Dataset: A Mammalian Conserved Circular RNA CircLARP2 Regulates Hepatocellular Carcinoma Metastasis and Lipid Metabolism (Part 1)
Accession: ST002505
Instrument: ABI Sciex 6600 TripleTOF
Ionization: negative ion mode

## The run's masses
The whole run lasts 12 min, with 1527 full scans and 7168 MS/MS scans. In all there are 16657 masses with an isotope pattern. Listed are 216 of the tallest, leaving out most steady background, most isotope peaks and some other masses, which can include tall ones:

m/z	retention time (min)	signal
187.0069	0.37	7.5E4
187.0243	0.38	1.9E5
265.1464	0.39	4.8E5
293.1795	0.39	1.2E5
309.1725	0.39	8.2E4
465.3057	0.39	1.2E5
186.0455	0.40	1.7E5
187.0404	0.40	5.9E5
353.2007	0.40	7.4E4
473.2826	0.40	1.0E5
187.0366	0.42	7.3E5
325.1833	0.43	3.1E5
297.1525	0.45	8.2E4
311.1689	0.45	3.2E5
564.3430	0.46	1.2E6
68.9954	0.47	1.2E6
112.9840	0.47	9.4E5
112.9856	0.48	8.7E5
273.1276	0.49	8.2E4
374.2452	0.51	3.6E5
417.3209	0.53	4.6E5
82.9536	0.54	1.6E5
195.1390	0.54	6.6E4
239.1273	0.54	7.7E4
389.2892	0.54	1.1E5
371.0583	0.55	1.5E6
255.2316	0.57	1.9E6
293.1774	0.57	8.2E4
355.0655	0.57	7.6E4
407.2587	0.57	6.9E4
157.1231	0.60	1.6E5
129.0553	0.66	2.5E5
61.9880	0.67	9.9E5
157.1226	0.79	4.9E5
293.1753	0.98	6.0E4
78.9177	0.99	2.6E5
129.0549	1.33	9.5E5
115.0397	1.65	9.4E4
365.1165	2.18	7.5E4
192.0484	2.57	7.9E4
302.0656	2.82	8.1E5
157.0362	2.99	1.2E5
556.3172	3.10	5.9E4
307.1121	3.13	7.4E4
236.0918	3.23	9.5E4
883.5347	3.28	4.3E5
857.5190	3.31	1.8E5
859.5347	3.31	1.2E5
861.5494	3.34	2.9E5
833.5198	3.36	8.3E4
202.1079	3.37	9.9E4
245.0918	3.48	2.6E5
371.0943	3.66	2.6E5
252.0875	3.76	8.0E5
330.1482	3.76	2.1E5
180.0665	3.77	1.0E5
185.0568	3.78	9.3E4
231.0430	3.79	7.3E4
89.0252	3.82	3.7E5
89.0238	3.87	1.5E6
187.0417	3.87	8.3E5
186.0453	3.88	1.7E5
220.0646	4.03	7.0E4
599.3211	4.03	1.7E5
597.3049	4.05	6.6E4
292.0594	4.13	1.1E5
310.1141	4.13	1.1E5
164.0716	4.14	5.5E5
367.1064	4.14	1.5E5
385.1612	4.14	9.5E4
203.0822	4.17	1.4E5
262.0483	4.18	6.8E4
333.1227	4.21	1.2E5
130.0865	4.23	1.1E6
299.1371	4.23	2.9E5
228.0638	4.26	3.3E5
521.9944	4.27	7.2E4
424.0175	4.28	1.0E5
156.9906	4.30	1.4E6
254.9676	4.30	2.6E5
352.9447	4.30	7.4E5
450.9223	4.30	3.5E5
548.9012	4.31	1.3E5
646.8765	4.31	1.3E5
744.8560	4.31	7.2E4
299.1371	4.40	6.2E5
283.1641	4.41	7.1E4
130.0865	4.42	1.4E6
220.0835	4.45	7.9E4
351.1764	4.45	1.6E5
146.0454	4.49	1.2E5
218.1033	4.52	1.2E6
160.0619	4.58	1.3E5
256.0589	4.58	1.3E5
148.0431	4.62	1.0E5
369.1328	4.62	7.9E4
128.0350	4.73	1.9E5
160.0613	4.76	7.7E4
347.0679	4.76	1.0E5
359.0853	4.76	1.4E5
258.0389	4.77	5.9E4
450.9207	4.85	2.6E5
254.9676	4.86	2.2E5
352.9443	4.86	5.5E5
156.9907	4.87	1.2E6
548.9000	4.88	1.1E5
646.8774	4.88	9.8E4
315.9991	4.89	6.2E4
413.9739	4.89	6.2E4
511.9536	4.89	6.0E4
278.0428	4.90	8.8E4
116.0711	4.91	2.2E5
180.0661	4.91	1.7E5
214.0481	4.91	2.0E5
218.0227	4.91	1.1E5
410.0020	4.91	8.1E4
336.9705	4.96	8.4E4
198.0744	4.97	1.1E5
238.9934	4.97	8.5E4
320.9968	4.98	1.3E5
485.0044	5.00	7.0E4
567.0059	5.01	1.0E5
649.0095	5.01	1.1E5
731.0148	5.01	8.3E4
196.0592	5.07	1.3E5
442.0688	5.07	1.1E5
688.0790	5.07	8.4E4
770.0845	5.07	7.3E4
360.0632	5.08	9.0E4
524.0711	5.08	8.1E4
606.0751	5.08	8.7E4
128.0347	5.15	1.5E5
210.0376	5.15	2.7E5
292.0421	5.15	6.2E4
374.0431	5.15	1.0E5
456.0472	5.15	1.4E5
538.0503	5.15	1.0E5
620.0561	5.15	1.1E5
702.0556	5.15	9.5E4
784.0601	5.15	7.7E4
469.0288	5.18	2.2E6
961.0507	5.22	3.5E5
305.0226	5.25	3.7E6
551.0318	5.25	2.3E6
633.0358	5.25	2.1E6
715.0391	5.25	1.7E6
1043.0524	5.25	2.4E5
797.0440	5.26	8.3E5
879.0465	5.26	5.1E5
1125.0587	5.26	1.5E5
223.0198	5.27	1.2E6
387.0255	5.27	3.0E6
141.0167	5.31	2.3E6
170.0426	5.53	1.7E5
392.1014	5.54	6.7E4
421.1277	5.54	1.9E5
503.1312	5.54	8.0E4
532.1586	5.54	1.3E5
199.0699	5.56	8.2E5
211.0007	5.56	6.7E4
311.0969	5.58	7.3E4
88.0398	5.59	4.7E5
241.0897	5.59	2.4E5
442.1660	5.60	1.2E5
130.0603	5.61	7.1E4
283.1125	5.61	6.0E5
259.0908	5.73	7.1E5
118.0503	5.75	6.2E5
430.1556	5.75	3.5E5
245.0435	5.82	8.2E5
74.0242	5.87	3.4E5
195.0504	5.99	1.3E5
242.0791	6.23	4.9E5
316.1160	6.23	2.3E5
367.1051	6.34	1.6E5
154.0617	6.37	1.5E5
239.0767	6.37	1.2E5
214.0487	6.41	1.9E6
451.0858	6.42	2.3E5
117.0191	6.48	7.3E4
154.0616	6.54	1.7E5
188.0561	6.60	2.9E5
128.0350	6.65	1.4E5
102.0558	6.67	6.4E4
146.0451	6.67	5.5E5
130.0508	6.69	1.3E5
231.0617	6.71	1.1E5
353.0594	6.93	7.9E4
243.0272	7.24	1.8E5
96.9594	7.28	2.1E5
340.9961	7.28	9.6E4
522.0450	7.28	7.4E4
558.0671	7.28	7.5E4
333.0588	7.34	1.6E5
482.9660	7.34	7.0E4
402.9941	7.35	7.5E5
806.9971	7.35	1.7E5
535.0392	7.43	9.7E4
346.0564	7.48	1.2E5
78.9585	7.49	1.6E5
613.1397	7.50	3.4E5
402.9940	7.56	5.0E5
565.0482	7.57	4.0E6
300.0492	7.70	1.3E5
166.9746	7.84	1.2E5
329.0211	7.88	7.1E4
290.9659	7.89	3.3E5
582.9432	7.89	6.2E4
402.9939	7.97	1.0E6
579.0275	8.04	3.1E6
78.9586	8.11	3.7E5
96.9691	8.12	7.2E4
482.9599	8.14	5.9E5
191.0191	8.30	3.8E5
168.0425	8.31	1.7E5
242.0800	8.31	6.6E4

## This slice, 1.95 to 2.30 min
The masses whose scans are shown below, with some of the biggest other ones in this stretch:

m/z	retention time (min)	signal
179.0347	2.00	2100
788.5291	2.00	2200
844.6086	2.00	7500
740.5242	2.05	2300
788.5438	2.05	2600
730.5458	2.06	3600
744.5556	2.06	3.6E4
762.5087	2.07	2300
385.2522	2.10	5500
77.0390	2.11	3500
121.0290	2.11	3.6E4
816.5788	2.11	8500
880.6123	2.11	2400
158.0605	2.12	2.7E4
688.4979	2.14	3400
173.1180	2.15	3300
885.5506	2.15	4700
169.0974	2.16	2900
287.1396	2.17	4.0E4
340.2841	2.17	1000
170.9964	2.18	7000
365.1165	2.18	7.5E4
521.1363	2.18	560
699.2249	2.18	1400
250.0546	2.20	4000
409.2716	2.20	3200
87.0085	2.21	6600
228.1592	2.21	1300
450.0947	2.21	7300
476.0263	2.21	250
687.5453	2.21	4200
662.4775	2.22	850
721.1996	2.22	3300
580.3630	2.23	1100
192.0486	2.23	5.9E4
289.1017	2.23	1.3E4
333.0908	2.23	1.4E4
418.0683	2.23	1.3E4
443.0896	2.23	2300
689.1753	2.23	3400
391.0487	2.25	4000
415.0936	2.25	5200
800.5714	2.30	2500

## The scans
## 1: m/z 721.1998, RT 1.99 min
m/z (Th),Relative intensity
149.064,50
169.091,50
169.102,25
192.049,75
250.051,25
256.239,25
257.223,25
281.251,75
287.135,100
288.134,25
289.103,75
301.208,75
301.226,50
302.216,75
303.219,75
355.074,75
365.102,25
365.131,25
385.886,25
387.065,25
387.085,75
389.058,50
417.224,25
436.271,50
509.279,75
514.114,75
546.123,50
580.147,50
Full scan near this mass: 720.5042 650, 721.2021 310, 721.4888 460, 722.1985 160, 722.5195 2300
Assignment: Best ion formula, uncertain: C30H34BrN12O5-. This scan alone may not settle the call. The spectrum may be mixed.
Chance of each structure for C30H35BrN12O5 [M-H]-: Brostallicin, C=C(Br)C(=O)Nc1cc(C(=O)Nc2cc(C(=O)Nc3cc(C(=O)Nc4cc(C(=O)NCCNC(=N)N)n(C)c4)n(C)c3)n(C)c2)n(C)c1: 18%; not listed: 82%
Peaks: 169.102 C13H13-; 250.051 C15H8NO3-

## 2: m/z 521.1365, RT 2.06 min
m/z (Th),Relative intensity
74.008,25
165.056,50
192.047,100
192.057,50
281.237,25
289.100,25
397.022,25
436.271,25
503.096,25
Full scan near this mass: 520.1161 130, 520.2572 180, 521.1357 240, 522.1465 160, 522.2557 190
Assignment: Tentative formulas, best first: C22H25N4O9S- 0.09. The spectrum may be mixed.

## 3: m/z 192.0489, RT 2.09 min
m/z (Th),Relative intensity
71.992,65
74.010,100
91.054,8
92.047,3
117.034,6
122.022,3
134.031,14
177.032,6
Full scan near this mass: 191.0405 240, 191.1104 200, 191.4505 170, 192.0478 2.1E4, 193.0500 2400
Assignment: Composition C10H10NOS-; not identified further. This scan alone may not settle the call. Much of the strong signal is not assigned to this ion.

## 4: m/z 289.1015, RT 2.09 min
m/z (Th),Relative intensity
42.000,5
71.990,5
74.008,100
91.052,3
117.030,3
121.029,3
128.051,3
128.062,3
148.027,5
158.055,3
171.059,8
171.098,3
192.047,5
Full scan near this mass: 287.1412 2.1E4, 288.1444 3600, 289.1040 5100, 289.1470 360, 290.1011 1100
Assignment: Likely formula C15H18N2O2S ([M-H]-, ion C15H17N2O2S-).
Chance of each structure for C15H18N2O2S [M-H]-: CC1(C)CN2C(=O)C(NC(=O)Cc3ccccc3)C2S1 (in silico): 20%; not listed: 80%
Peaks: 42.000 CNO-; 74.008 C2H4NS-; 171.059 C7H11N2OS-; 192.047 C10H10NOS- loss of C5H7NO

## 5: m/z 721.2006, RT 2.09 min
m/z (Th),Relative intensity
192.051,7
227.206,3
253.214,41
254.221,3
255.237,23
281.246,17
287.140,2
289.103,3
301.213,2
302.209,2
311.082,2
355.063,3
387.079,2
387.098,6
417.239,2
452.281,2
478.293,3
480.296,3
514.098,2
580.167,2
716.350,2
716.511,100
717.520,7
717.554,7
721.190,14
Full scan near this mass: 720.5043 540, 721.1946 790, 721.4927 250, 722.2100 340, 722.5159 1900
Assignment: Best ion formula, uncertain: C30H34BrN12O5-. This scan alone may not settle the call. Much of the strong signal is not assigned to this ion. The spectrum may be mixed.

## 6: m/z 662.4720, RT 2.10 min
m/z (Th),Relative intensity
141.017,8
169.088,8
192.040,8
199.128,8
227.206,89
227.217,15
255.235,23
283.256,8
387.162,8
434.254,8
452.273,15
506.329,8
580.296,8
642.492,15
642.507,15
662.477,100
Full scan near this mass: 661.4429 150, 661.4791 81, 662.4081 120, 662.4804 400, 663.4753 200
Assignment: Best ion formula, uncertain: C35H69NO8P-.

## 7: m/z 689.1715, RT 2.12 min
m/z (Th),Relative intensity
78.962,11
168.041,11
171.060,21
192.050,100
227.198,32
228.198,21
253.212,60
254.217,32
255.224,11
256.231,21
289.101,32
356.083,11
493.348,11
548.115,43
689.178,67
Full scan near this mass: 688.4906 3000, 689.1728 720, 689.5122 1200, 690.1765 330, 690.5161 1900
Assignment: Best ion formula, uncertain: C32H34N4NaO8S2-. Another ion of the same compound would help confirm this. The spectrum may be mixed.
Peaks: 78.962 C2NaS-; 168.041 C6H6N3O3-; 171.060 C7H11N2OS-; 689.178 C32H34N4NaO8S2- precursor

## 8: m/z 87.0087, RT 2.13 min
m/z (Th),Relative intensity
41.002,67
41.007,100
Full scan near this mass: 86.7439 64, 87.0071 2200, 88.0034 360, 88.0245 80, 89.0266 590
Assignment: Composition C3H3O3-; not identified further. This scan alone may not settle the call.

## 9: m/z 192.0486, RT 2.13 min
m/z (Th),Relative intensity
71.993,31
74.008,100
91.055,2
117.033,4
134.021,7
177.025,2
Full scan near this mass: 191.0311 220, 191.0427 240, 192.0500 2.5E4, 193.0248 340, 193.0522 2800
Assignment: Likely formula C10H11NOS ([M-H]-, ion C10H10NOS-).
Chance of each structure for C10H11NOS [M-H]-: N-ethanethioyl-2-phenylacetamide, CC(=S)NC(=O)Cc1ccccc1: 20%; O=C(Cc1ccccc1)NC=CS (in silico): 10%; not listed: 70%
Peaks: 74.008 C2H4NS-; 117.033 C8H5O- loss of C2H5NS

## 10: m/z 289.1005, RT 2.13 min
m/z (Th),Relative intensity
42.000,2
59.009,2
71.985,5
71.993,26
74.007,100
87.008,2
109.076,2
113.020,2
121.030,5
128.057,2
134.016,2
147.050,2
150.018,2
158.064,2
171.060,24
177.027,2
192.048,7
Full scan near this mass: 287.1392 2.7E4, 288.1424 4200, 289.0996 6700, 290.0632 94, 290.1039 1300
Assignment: Likely formula C15H18N2O2S ([M-H]-, ion C15H17N2O2S-).
Chance of each structure for C15H18N2O2S [M-H]-: CC1(C)CN2C(=O)C(NC(=O)Cc3ccccc3)C2S1 (in silico): 20%; not listed: 80%
Peaks: 74.007 C2H4NS-; 121.030 C7H5O2-; 171.060 C7H11N2OS-; 192.048 C10H10NOS- loss of C5H7NO

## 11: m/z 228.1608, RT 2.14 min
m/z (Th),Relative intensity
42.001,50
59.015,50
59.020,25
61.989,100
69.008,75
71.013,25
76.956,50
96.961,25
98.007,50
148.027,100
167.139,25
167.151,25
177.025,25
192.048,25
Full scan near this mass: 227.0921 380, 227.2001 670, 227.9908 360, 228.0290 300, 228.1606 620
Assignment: Best ion formula, uncertain: C12H22NO3-. Much of the strong signal is not assigned to this ion. The spectrum may be mixed.

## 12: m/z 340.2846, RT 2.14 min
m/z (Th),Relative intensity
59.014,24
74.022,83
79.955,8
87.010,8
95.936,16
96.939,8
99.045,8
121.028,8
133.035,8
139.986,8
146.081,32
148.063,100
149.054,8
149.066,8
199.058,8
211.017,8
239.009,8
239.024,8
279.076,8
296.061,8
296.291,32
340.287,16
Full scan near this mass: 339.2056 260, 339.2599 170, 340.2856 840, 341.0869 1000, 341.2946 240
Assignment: Best ion formula, uncertain: C20H38NO3-. Much of the strong signal is not assigned to this ion.

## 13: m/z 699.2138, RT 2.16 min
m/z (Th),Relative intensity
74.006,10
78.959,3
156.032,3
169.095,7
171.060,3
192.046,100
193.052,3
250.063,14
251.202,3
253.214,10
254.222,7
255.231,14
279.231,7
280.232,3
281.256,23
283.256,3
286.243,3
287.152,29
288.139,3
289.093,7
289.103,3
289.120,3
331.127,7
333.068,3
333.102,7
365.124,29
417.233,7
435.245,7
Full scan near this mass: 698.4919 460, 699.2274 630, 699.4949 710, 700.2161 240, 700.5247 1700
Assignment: Unassigned.

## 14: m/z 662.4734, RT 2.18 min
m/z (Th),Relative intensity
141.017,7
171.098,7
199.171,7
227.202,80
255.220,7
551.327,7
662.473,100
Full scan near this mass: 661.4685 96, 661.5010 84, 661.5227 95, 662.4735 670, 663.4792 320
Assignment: Composition C35H69NO8P-; not identified further. Likely class: Glycerophospholipids. This scan alone may not settle the call.
Peaks: 199.171 C12H23O2-; 227.202 C14H27O2-; 662.473 C35H69NO8P- precursor

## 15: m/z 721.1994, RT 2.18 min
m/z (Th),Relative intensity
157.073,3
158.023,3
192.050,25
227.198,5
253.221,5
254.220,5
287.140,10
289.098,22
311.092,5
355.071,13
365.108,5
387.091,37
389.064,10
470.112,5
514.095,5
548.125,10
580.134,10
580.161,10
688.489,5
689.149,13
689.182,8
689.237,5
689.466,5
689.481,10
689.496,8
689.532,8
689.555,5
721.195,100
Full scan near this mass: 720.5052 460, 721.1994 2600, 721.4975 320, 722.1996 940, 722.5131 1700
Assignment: Best ion formula, uncertain: C30H34BrN12O5-. This scan alone may not settle the call.
Chance of each structure for C30H35BrN12O5 [M-H]-: Brostallicin, C=C(Br)C(=O)Nc1cc(C(=O)Nc2cc(C(=O)Nc3cc(C(=O)Nc4cc(C(=O)NCCNC(=N)N)n(C)c4)n(C)c3)n(C)c2)n(C)c1: 18%; not listed: 82%
Peaks: 157.073 C5H9N4O2-; 227.198 C10H23N6-; 289.098 C18H13N2O2-; 721.195 C30H34BrN12O5- precursor

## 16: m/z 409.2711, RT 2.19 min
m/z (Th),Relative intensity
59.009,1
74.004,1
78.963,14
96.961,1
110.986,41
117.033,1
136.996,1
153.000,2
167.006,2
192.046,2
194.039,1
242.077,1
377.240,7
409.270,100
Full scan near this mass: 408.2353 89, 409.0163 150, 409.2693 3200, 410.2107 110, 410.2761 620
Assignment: Best ion formula, uncertain: C20H42O6P-. This scan alone may not settle the call.
Chance of each structure for C20H43O6P [M-H]-: mlpa(O-16:0), CCCCCCCCCCCCCCCCOCC(O)COP(=O)(O)OC: 9%; 2,3-dioctoxypropyl methyl hydrogen phosphate, CCCCCCCCOCC(COP(=O)(O)OC)OCCCCCCCC: 5%; not listed: 86%
Peaks: 110.986 CH4O4P-; 409.270 C20H42O6P- precursor

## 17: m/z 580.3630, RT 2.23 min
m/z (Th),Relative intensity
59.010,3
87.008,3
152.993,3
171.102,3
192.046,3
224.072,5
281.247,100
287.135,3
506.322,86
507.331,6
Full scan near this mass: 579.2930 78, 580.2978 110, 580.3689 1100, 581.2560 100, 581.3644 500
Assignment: Tentatively the lipid LPC 18:1 (C26H52NO7P, [M+CH3COO]-).
Peaks: 224.072 C14H10NO2-; 281.247 C18H33O2-; 506.322 C25H49NO7P- loss of C3H6O2

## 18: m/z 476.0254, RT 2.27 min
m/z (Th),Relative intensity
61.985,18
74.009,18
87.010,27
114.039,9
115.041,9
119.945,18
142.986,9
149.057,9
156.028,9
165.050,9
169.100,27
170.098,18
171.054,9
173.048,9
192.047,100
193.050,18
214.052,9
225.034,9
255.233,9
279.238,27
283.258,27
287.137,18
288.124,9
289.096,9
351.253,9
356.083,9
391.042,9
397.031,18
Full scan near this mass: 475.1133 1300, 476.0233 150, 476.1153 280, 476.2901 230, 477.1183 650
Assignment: Fragments with one fitting formula: 170.098 C12H12N-, 87.010 C3H3O3-. The spectrum may be mixed.

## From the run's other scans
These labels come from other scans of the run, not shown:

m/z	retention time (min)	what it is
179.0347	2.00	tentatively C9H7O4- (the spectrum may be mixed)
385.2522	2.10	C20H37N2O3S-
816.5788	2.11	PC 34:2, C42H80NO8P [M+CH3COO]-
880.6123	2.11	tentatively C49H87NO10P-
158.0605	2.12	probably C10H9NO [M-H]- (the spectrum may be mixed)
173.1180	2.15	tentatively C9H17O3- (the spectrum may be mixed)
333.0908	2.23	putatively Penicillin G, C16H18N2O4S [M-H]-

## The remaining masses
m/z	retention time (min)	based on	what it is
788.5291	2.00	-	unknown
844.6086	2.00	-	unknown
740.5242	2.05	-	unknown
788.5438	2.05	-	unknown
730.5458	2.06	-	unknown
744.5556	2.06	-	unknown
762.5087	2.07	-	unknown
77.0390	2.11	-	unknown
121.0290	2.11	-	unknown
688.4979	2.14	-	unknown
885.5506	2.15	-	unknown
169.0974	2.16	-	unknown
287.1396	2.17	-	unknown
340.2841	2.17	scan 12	tentatively C20H38NO3- (the spectrum may be mixed)
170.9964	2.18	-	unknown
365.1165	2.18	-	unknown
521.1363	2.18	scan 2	unknown
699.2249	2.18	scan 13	unknown
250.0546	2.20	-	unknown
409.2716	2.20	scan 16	tentatively C20H42O6P-
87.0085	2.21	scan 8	probably C3H3O3-
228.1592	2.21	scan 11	tentatively C12H22NO3- (the spectrum may be mixed)
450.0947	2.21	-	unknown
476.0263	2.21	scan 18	unknown
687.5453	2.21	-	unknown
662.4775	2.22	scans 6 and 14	tentatively C35H69NO8P-
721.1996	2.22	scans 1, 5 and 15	tentatively C30H34BrN12O5- (the spectrum may be mixed)
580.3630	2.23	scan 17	tentatively LPC 18:1, C26H52NO7P [M+CH3COO]-
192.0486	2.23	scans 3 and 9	probably C10H11NOS [M-H]-
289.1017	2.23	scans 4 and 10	probably C15H18N2O2S [M-H]-
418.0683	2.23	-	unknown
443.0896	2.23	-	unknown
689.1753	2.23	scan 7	tentatively C32H34N4NaO8S2- (the spectrum may be mixed)
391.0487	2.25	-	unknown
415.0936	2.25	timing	probably [M-H+CH3COONa]- of the molecule that gives 333.0908 (putatively Penicillin G)
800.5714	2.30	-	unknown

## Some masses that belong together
- At 2.23 min, 2 masses probably come from one molecule, putatively Penicillin G (C16H18N2O4S): 333.0908 [M-H]- and 415.0936 [M-H+CH3COONa]-.